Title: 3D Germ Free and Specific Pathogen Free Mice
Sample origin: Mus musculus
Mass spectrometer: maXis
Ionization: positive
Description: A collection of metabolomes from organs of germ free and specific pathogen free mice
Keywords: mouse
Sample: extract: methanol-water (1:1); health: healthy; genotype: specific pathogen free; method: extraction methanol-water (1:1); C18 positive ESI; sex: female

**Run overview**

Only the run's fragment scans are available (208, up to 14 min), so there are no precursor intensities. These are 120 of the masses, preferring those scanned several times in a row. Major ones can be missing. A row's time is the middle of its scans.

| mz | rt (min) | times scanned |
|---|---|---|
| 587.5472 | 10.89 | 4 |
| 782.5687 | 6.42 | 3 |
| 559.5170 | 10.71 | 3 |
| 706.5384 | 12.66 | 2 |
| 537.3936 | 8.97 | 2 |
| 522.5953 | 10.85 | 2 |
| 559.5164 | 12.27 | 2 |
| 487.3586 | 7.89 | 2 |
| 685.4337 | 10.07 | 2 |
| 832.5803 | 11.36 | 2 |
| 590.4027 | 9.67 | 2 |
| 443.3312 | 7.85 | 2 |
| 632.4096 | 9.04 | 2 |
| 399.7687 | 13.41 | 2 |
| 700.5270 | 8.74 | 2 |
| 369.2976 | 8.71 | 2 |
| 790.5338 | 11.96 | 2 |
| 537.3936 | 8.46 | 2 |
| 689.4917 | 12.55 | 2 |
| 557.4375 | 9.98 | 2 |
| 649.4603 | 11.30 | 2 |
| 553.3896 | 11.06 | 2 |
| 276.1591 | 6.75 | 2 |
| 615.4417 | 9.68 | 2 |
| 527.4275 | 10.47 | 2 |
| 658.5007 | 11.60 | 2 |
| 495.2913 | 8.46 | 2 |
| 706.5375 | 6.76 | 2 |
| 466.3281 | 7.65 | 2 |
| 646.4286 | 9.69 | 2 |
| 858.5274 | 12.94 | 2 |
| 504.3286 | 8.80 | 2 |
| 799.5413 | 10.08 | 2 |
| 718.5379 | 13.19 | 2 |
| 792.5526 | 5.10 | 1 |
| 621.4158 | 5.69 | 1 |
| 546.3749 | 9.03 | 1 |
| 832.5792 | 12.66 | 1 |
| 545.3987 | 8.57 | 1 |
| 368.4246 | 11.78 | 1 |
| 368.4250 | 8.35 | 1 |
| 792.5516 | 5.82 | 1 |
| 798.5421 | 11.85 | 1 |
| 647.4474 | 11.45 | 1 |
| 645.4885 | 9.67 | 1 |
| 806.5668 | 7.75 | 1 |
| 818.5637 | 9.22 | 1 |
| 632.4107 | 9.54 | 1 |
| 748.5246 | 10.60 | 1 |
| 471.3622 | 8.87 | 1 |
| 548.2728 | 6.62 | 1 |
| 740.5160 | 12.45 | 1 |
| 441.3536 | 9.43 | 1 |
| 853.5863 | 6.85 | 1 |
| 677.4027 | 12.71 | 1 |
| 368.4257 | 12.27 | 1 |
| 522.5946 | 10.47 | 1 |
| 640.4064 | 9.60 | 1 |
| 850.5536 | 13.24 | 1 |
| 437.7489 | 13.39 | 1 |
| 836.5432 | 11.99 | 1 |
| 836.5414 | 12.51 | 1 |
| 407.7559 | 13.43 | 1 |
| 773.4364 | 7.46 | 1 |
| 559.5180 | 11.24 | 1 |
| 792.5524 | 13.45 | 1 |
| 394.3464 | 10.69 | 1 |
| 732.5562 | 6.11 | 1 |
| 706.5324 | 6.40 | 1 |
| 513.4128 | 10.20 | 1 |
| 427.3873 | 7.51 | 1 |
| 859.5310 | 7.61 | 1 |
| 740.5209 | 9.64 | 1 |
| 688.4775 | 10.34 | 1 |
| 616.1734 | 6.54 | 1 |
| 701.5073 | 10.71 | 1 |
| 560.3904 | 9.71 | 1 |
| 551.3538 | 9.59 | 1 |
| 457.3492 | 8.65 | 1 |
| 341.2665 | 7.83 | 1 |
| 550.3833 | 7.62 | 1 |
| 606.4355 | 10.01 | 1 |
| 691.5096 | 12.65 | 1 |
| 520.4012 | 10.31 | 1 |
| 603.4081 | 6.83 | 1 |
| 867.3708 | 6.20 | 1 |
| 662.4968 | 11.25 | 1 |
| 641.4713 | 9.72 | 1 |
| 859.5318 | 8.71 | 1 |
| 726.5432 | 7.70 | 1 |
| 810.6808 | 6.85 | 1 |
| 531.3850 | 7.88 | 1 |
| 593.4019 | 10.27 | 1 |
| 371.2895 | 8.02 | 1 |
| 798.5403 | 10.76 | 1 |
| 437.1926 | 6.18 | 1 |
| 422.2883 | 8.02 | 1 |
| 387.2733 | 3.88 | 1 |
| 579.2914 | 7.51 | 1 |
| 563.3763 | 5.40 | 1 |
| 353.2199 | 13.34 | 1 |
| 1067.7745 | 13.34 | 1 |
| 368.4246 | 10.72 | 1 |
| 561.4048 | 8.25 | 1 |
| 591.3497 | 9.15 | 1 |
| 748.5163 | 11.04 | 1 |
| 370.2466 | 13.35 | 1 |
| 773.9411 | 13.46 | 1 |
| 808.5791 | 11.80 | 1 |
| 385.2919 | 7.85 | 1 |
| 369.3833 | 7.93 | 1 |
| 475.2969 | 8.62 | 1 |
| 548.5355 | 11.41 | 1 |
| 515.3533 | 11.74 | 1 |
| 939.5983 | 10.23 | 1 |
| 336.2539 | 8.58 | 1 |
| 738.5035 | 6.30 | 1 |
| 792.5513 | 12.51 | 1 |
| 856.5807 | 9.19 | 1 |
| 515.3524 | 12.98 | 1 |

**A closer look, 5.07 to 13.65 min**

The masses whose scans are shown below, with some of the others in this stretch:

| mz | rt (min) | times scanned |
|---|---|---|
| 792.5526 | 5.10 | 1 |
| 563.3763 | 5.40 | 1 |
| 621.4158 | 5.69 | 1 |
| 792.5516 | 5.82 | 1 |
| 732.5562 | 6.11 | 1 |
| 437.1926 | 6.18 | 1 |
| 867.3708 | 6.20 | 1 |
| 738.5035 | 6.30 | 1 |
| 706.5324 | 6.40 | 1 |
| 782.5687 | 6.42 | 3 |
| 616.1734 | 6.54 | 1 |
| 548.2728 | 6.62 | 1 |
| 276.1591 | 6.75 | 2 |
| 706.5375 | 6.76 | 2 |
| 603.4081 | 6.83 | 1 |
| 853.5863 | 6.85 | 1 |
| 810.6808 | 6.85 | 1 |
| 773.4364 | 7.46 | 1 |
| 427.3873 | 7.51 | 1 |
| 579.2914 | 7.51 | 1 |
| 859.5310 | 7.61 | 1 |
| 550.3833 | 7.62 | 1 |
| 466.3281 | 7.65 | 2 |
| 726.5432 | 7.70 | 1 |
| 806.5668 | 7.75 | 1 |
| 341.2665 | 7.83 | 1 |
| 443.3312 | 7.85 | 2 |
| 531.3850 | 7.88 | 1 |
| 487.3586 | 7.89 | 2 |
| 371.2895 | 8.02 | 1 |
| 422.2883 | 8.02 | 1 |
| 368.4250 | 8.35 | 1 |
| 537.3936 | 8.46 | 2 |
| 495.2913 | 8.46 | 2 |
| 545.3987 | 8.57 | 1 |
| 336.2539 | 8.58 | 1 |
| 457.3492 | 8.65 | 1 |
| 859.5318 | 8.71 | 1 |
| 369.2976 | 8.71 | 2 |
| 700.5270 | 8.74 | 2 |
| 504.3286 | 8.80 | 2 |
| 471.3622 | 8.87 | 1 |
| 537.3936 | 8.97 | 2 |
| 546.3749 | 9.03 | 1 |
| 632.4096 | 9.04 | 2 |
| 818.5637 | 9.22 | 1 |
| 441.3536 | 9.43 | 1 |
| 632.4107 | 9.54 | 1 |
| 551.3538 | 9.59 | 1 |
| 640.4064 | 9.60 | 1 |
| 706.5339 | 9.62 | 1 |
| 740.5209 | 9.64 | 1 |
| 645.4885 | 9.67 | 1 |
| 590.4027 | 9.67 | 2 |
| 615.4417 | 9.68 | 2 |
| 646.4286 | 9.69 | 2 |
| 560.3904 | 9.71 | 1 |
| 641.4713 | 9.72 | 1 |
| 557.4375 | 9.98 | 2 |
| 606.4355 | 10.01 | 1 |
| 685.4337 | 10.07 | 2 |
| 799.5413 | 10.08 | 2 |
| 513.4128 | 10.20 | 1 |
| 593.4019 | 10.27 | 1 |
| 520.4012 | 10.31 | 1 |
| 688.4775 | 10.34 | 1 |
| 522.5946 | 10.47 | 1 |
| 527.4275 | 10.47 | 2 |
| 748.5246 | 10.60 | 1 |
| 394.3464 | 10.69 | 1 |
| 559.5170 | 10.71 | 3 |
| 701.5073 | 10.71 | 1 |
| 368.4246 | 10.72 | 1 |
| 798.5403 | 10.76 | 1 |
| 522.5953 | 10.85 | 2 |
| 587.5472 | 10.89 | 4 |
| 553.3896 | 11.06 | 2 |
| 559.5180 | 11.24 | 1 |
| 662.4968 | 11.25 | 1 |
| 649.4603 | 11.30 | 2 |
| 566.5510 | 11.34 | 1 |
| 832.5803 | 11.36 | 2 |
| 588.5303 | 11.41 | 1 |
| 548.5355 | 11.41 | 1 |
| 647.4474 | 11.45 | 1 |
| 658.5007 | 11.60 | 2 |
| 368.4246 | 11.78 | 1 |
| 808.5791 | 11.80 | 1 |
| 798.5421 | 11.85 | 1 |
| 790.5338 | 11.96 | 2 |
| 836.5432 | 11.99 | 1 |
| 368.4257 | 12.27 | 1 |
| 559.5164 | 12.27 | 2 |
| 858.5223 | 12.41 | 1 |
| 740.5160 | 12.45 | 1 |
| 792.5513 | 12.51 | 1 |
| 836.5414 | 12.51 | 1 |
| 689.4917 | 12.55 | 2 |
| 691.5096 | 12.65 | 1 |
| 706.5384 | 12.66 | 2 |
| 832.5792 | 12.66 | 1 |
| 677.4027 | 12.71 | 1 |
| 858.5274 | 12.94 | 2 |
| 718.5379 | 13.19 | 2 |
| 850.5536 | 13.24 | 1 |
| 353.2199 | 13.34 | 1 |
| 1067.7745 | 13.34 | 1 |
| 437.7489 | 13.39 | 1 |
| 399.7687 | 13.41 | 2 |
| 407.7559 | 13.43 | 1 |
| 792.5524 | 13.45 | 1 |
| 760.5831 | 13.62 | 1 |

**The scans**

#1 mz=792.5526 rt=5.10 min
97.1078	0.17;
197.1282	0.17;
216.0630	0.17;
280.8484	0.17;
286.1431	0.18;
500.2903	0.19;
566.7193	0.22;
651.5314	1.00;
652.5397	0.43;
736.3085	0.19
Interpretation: PE 40:6, C45H78NO8P, [M+H]+; phosphatidylethanolamine by its class-specific fragments.
Peak assignments: 500.2903 C26H45O7P+• | 216.0630 C5H15NO6P+

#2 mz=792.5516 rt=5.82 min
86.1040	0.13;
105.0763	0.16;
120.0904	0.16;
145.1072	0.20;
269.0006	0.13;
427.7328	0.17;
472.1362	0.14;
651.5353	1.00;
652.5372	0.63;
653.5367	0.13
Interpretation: phosphatidylethanolamine; PE 40:6; C45H78NO8P; [M+H]+.
Peak assignments: 651.5353 C43H71O4+

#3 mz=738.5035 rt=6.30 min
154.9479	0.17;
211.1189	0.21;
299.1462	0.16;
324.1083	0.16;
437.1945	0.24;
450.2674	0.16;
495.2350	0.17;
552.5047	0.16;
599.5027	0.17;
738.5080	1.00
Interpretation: The ion is best explained as C41H73NO8P+.
Peak assignments: 738.5080 precursor | 599.5027 C39H67O4+ | 495.2350 C25H38NO7P+• | 437.1945 C22H32NO6P+•

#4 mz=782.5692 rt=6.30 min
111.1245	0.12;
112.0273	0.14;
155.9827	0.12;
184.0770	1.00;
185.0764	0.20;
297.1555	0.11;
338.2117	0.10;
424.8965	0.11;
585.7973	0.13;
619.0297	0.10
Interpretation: Tentative composition C44H81NO8P+.

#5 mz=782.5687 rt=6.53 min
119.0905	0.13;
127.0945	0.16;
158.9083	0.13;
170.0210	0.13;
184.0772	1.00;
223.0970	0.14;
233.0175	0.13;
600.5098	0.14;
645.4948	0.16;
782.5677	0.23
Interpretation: Tentative composition C44H81NO8P+.

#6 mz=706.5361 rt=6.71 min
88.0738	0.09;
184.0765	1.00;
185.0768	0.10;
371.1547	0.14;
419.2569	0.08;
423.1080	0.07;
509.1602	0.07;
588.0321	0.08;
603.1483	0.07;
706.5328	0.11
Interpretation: Likely the lipid PC 30:0 (C38H76NO8P, [M+H]+).
Peak assignments: 706.5328 precursor | 419.2569 C21H40O6P+ | 184.0765 C12H10NO+

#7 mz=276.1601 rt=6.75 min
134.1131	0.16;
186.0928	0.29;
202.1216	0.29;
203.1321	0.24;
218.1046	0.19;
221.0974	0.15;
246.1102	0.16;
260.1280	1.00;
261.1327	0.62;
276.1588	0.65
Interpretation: Tentative composition C16H22NO3+. This scan alone may not settle the call. Much of the strong signal is not assigned to this ion.

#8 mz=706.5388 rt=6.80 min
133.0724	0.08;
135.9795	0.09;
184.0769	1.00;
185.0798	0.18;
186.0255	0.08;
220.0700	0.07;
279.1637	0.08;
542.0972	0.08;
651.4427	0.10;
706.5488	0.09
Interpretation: Tentative composition C38H77NO8P+. This scan alone may not settle the call.

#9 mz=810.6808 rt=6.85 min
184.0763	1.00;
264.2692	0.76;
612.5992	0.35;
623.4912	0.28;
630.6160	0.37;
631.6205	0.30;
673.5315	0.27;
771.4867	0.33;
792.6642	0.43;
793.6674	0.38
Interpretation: Lipid: HexCer 18:1;O2/24:1 (C48H91NO8, [M+H]+).
Peak assignments: 631.6205 C46H79+ | 630.6160 C42H80NO2+ | 623.4912 C37H67O7+ | 264.2692 C18H34N+

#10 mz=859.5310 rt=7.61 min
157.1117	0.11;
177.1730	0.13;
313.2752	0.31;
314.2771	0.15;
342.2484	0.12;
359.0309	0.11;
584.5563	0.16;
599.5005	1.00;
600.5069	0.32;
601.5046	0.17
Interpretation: Likely formula C45H79O13P ([M+H]+, ion C45H80O13P+). Likely class: Glycerophospholipids.
Peak assignments: 599.5005 C39H67O4+ | 584.5563 C40H72O2+• | 359.0309 C17H12O7P+ | 313.2752 C19H37O3+

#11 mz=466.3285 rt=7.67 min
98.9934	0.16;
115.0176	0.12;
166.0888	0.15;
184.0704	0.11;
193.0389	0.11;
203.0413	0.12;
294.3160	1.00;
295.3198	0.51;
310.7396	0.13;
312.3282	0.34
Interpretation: A weak lead: LPE O-18:1, C23H48NO6P, [M+H]+.

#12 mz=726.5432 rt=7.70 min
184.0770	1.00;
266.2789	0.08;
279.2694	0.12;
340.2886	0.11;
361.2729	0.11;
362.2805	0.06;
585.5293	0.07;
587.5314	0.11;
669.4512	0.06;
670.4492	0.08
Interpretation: The ion is C41H77NO7P+.

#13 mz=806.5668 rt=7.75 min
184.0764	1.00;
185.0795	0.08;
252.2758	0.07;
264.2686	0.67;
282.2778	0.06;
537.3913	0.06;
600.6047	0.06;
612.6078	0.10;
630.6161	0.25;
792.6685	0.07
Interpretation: Likely formula C46H80NO8P ([M+H]+, ion C46H81NO8P+). Likely class: Glycerophospholipids.
Peak assignments: 612.6078 C42H78NO+ | 600.6047 C41H78NO+ | 282.2778 C18H36NO+ | 264.2686 C18H34N+ | 184.0764 C12H10NO+

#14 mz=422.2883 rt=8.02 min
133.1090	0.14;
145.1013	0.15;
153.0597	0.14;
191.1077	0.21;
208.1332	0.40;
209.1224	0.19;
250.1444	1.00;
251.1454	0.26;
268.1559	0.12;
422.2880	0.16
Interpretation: Tentative composition C24H40NO5+.
Peak assignments: 422.2880 precursor | 268.1559 C14H22NO4+ | 250.1444 C14H20NO3+ | 208.1332 C12H18NO2+ | 191.1077 C12H15O2+ | 145.1013 C11H13+

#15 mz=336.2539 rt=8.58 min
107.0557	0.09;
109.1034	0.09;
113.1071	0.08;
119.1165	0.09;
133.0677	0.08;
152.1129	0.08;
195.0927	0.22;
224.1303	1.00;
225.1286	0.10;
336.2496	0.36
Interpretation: The ion is C20H34NO3+.

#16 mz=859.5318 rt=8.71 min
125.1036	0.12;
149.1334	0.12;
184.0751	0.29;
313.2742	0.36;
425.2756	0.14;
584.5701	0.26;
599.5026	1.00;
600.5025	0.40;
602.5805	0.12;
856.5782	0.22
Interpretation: Likely formula C45H79O13P ([M+H]+, ion C45H80O13P+).
Peak assignments: 599.5026 C39H67O4+ | 425.2756 C20H41O9+ | 313.2742 C19H37O3+ | 149.1334 C11H17+

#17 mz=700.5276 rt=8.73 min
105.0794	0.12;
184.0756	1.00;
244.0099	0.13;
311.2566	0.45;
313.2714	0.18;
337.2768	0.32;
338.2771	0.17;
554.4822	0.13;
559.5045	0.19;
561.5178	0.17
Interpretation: Tentative composition C39H75NO7P+.
Peak assignments: 337.2768 C24H35N+• | 311.2566 C19H35O3+ | 184.0756 C12H10NO+

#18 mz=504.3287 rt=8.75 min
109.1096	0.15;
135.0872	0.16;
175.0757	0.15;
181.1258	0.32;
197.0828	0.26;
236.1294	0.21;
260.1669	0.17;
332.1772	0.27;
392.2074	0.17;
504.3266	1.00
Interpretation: Tentative composition C27H47NNaO6+. This scan alone may not settle the call.

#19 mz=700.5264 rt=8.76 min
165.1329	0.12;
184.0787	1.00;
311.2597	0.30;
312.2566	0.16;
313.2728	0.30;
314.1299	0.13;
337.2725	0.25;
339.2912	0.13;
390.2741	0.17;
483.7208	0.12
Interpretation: Tentative composition C39H75NO7P+.

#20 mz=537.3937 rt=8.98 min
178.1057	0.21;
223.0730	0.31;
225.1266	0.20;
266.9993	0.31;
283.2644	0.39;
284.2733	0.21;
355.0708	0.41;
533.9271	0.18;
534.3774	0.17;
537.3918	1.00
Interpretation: Tentative composition C35H53O4+. This scan alone may not settle the call. Much of the strong signal is not assigned to this ion.

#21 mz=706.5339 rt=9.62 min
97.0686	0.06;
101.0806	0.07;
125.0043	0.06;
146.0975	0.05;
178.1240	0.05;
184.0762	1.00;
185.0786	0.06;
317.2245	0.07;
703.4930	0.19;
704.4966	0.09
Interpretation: Likely the lipid PC 30:0 (C38H76NO8P, [M+H]+).
Peak assignments: 184.0762 C12H10NO+

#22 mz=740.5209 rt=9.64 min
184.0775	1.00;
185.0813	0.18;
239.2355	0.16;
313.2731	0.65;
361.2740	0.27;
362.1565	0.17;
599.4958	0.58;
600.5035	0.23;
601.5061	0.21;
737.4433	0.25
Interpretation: The ion is C41H75NO8P+.

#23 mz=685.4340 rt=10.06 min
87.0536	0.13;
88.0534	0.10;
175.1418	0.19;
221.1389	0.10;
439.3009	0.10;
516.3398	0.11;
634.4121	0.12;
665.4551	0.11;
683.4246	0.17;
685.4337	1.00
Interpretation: The ion is C42H63NaO4P+. Another ion of the same compound would help confirm this.

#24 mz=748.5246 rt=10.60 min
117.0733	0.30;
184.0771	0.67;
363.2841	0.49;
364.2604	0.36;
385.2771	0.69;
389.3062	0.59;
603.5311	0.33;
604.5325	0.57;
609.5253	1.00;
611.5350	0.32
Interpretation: Tentative composition C41H76NNaO7P+. Likely class: Glycerophospholipids.
Peak assignments: 611.5350 C39H72NaO3+ | 389.3062 C25H41O3+ | 385.2771 C28H35N+•

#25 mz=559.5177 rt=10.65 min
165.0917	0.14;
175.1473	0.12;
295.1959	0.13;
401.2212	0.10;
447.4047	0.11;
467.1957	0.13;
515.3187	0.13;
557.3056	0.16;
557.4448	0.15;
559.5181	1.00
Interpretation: Tentative composition C34H68N2NaO2+. Another ion of the same compound would help confirm this.

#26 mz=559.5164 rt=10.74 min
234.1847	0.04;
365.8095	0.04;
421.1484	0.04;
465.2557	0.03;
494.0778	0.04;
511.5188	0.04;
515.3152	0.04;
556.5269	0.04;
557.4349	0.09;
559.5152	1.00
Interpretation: Tentative composition C34H68N2NaO2+. Another ion of the same compound would help confirm this.

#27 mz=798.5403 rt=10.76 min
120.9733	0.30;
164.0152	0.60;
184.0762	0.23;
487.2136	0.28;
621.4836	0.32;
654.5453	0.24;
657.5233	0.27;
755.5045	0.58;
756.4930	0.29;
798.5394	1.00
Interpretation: Tentative composition C45H78NNaO7P+. Another ion of the same compound would help confirm this.

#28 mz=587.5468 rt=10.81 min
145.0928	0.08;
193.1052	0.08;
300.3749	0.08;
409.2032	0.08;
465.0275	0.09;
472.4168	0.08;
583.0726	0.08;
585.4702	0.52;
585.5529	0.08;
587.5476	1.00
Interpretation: Tentative composition C36H72N2NaO2+. Another ion of the same compound would help confirm this.

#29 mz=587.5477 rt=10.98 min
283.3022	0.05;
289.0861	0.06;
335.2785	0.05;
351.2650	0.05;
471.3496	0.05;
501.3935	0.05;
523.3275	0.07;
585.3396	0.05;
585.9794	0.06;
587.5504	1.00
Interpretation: Tentative composition C36H72N2NaO2+. Another ion of the same compound would help confirm this.

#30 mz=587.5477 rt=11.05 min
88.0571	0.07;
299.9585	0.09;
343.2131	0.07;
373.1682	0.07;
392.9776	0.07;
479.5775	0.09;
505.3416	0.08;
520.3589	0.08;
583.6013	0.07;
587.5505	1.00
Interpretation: Tentative composition C36H72N2NaO2+. Another ion of the same compound would help confirm this.

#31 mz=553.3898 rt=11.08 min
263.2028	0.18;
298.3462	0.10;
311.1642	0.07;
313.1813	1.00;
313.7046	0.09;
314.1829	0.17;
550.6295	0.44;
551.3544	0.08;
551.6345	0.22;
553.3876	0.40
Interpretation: Tentative composition C30H58NaO5S+. This scan alone may not settle the call.
Peak assignments: 553.3876 precursor | 311.1642 C15H28NaO3S+ | 263.2028 C14H31O2S+
Chance of each structure for C30H58O5S [M+Na]+: Didodecyl 3,3'-sulphinylbispropionate, CCCCCCCCCCCCOC(=O)CC[S+]([O-])CCC(=O)OCCCCCCCCCCCC 0.20 | other 0.80

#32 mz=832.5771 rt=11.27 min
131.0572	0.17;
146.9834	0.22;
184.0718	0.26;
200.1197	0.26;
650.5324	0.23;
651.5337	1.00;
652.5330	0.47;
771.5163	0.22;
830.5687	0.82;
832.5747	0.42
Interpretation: A weak lead: PC 38:4, C46H84NO8P, [M+Na]+. Another ion of the same compound would help confirm this.
Peak assignments: 652.5330 C42H70NO4+ | 146.9834 C4H4O4P+

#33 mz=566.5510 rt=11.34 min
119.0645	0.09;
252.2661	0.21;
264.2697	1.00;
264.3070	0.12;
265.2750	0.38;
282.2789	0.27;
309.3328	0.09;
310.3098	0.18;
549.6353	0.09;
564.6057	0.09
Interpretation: Level 3: Cer 18:1;O2/18:0 | C36H71NO3 | [M+H]+. Double-bond positions are not determined.
Peak assignments: 310.3098 C20H40NO+ | 282.2789 C18H36NO+ | 264.2697 C18H34N+

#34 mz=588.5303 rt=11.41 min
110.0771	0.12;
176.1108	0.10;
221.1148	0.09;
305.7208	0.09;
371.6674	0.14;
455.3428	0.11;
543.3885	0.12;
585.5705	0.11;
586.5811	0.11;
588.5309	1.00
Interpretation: Comes out with scan 33, and together they fit one molecule, C36H71NO3, as [M+H]+ there and [M+Na]+ here. That would make the ion C36H71NNaO3+.

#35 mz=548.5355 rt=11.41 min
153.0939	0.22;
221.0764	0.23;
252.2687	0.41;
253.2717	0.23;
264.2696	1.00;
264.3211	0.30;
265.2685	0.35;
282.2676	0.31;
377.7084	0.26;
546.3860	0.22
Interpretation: The ion is C36H70NO2+. This scan alone may not settle the call. Much of the strong signal is not assigned to this ion.

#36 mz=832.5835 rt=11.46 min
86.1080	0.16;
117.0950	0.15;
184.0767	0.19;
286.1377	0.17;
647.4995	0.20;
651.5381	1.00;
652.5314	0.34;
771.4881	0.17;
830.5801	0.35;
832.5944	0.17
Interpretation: A weak lead: PC 40:7, C48H82NO8P, [M+H]+.
Peak assignments: 832.5944 precursor | 184.0767 C12H10NO+

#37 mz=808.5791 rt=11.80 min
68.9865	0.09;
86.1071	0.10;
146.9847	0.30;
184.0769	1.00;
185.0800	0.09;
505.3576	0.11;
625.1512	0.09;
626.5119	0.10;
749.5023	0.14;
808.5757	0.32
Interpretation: Tentative composition C44H84NNaO8P+.

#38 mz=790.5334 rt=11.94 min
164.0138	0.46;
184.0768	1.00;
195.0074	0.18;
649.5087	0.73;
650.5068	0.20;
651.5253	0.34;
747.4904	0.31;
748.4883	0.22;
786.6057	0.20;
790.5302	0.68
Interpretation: Tentative composition C43H78NNaO8P+.
Peak assignments: 790.5302 precursor | 748.4883 C40H72NNaO8P+ | 747.4904 C41H73NaO8P+ | 184.0768 C12H10NO+

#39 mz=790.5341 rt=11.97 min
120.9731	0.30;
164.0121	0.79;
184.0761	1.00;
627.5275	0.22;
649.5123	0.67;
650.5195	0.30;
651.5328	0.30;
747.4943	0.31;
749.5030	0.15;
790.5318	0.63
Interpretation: Tentative composition C43H78NNaO8P+. Likely class: Glycerophospholipids.
Peak assignments: 790.5318 precursor | 747.4943 C41H73NaO8P+ | 184.0761 C12H10NO+

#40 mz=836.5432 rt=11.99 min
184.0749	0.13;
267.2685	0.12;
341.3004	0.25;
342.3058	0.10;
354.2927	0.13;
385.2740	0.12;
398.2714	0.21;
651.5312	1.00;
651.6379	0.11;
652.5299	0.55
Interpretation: [M+H]+ of PS 40:6, C46H78NO10P (rule-based lipid annotation).
Peak assignments: 398.2714 C25H36NO3+ | 385.2740 C25H37O3+ | 267.2685 C18H35O+

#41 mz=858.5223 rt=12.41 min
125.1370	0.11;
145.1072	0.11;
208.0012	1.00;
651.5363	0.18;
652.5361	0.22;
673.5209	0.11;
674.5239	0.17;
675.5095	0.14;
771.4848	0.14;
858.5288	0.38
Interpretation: Likely the lipid PS 40:6 (C46H78NO10P, [M+Na]+).

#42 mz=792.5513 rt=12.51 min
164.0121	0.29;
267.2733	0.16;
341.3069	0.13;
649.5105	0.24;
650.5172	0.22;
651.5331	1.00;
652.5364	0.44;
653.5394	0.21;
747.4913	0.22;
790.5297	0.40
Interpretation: Tentative composition C45H79NO8P+.

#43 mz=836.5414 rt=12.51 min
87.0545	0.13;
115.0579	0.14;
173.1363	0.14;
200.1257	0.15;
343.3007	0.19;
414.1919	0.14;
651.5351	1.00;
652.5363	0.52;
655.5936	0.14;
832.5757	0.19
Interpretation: [M+H]+ of PS 40:6, C46H78NO10P (rule-based lipid annotation). Only the total of carbons and double bonds is known.
Peak assignments: 655.5936 C43H77NO3+• | 414.1919 C23H28NO6+ | 343.3007 C24H39O+

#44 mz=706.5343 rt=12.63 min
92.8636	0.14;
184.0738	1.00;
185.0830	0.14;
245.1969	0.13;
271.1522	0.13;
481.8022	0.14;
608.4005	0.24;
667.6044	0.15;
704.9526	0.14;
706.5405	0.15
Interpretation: [M+H]+ of PC 30:0, C38H76NO8P (rule-based lipid annotation).
Peak assignments: 706.5405 precursor | 185.0830 C12H11NO+• | 184.0738 C5H15NO4P+

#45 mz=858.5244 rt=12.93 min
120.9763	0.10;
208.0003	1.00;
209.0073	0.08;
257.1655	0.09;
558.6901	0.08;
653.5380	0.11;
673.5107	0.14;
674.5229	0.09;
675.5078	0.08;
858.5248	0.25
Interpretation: A weak lead: PS 40:6, C46H78NO10P, [M+Na]+.
Peak assignments: 858.5248 precursor | 209.0073 C9H5O6+

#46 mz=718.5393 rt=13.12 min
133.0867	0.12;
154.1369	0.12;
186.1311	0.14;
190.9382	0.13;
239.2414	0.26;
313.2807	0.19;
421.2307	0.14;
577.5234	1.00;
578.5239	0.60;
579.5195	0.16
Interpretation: The ion is C39H77NO8P+.

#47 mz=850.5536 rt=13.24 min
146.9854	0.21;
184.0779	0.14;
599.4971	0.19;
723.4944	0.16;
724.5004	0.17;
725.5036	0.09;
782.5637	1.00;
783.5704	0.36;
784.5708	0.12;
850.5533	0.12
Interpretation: Tentative composition C45H82NNaO10P+. Another ion of the same compound would help confirm this.

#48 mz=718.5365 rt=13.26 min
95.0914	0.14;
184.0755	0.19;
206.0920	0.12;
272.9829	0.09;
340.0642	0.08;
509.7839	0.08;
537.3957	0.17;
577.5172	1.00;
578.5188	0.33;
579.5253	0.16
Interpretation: The ion is C39H77NO8P+. Likely class: Glycerophospholipids.
Peak assignments: 577.5172 C37H69O4+ | 184.0755 C12H10NO+

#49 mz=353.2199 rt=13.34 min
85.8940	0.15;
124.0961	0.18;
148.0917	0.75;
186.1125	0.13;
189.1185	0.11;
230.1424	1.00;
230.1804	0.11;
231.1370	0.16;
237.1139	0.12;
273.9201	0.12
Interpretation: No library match. No confident formula.

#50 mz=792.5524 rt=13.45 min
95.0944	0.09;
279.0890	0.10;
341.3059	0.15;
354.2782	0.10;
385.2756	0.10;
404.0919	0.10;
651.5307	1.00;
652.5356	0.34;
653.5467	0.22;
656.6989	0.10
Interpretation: [M+H]+ of PE 40:6, C45H78NO8P (rule-based lipid annotation).
Peak assignments: 653.5467 C43H73O4+ | 385.2756 C25H37O3+ | 341.3059 C21H41O3+

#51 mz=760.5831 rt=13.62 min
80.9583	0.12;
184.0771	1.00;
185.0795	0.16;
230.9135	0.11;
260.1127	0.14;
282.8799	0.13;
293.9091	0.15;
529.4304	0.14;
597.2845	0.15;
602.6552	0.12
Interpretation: The ion is C42H83NO8P+.

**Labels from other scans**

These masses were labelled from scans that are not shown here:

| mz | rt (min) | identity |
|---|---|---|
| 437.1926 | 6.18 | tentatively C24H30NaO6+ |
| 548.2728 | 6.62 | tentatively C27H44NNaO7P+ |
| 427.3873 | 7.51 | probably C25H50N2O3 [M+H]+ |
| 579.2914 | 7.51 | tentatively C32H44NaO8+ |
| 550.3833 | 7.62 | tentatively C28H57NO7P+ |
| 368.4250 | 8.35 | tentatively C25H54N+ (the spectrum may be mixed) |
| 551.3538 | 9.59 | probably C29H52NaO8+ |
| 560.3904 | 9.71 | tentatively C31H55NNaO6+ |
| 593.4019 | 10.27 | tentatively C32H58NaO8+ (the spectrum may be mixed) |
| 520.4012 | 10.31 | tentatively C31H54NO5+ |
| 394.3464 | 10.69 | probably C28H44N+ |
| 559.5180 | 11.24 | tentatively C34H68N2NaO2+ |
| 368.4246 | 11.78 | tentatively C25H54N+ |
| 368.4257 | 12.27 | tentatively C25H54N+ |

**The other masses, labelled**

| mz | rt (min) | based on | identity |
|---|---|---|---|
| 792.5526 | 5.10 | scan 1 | PE 40:6, C45H78NO8P [M+H]+ |
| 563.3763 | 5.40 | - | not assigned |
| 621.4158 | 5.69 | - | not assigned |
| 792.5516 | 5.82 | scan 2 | PE 40:6, C45H78NO8P [M+H]+ |
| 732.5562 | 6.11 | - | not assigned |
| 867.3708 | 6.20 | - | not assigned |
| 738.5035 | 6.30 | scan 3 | C41H73NO8P+ |
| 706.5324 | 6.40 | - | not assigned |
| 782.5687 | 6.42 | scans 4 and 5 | tentatively C44H81NO8P+ |
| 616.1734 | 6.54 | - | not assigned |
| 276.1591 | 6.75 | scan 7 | tentatively C16H22NO3+ (the spectrum may be mixed) |
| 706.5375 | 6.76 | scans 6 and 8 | likely PC 30:0, C38H76NO8P [M+H]+ |
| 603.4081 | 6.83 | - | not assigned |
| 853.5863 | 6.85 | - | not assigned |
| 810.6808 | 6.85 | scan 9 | HexCer 18:1;O2/24:1, C48H91NO8 [M+H]+ |
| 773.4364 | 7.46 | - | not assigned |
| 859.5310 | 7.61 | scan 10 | probably C45H79O13P [M+H]+ |
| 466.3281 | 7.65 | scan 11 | tentatively LPE O-18:1, C23H48NO6P [M+H]+ |
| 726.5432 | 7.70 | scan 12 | probably C41H77NO7P+ |
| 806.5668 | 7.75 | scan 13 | probably C46H80NO8P [M+H]+ |
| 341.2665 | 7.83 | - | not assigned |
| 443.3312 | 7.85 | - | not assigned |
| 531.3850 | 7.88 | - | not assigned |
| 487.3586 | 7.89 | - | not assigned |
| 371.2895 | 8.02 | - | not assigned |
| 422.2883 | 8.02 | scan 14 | tentatively C24H40NO5+ |
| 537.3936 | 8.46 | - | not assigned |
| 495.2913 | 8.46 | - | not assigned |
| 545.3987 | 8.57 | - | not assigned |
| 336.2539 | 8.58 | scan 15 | probably C20H34NO3+ |
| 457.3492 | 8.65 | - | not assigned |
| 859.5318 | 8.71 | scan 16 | probably C45H79O13P [M+H]+ |
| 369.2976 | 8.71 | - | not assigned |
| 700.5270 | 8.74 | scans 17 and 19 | tentatively C39H75NO7P+ |
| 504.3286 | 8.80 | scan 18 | tentatively C27H47NNaO6+ |
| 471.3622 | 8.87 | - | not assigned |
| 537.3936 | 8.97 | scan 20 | tentatively C35H53O4+ (the spectrum may be mixed) |
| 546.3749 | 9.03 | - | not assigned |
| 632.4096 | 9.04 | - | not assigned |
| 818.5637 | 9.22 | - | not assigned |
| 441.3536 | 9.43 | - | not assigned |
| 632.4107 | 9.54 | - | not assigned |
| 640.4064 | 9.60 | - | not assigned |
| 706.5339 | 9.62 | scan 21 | likely PC 30:0, C38H76NO8P [M+H]+ |
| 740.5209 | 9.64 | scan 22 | probably C41H75NO8P+ |
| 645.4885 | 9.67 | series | likely a PEG-type polymer or detergent, one of a series with steps of C2H4O |
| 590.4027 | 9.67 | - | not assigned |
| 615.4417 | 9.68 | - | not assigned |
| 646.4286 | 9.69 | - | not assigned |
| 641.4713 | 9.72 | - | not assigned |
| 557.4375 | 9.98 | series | likely a PEG-type polymer or detergent, one of a series with steps of C2H4O |
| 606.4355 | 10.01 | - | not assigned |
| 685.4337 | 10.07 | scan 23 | probably C42H63NaO4P+ |
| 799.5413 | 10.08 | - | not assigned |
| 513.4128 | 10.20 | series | likely a PEG-type polymer or detergent, one of a series with steps of C2H4O |
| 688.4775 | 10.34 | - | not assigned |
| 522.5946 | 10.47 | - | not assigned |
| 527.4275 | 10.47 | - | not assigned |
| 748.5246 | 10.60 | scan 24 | tentatively C41H76NNaO7P+ |
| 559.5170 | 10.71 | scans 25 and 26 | tentatively C34H68N2NaO2+ |
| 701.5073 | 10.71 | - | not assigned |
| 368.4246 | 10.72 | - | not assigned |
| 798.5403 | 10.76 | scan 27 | tentatively C45H78NNaO7P+ |
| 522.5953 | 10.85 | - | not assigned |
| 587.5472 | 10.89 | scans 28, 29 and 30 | tentatively C36H72N2NaO2+ |
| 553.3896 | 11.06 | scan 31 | tentatively C30H58NaO5S+ |
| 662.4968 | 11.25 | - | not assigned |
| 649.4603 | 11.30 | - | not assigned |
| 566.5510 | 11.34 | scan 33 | Cer 18:1;O2/18:0, C36H71NO3 [M+H]+ |
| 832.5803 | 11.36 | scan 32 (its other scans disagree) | tentatively PC 38:4, C46H84NO8P [M+Na]+ |
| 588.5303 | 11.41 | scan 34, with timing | probably [M+Na]+ of the molecule that gives 566.5510 (Cer 18:1;O2/18:0) |
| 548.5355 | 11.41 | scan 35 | probably C36H70NO2+ (the spectrum may be mixed) |
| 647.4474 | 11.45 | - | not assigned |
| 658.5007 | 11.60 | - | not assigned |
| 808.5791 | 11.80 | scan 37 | tentatively C44H84NNaO8P+ |
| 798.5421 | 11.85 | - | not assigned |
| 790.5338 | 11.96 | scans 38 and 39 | tentatively C43H78NNaO8P+ |
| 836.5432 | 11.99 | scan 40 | PS 40:6, C46H78NO10P [M+H]+ |
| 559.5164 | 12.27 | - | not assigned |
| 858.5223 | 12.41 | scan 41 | likely PS 40:6, C46H78NO10P [M+Na]+ |
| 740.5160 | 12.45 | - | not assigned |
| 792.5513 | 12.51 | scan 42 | tentatively C45H79NO8P+ |
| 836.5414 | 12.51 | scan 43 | PS 40:6, C46H78NO10P [M+H]+ |
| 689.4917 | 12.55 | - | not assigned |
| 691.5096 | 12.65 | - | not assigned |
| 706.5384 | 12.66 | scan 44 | PC 30:0, C38H76NO8P [M+H]+ |
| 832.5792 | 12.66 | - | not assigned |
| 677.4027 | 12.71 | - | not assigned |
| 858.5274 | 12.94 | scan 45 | tentatively PS 40:6, C46H78NO10P [M+Na]+ |
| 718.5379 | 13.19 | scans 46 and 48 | probably C39H77NO8P+ |
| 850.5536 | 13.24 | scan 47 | tentatively C45H82NNaO10P+ |
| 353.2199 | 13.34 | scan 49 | not assigned |
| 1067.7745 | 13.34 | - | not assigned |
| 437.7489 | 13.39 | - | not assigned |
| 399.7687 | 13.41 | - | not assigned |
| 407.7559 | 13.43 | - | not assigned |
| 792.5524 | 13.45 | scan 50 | PE 40:6, C45H78NO8P [M+H]+ |
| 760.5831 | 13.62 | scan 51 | probably C42H83NO8P+ |

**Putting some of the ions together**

- At 11.34 min, 2 masses probably come from one molecule, Cer 18:1;O2/18:0 (C36H71NO3): 566.5510 [M+H]+ and 588.5303 [M+Na]+.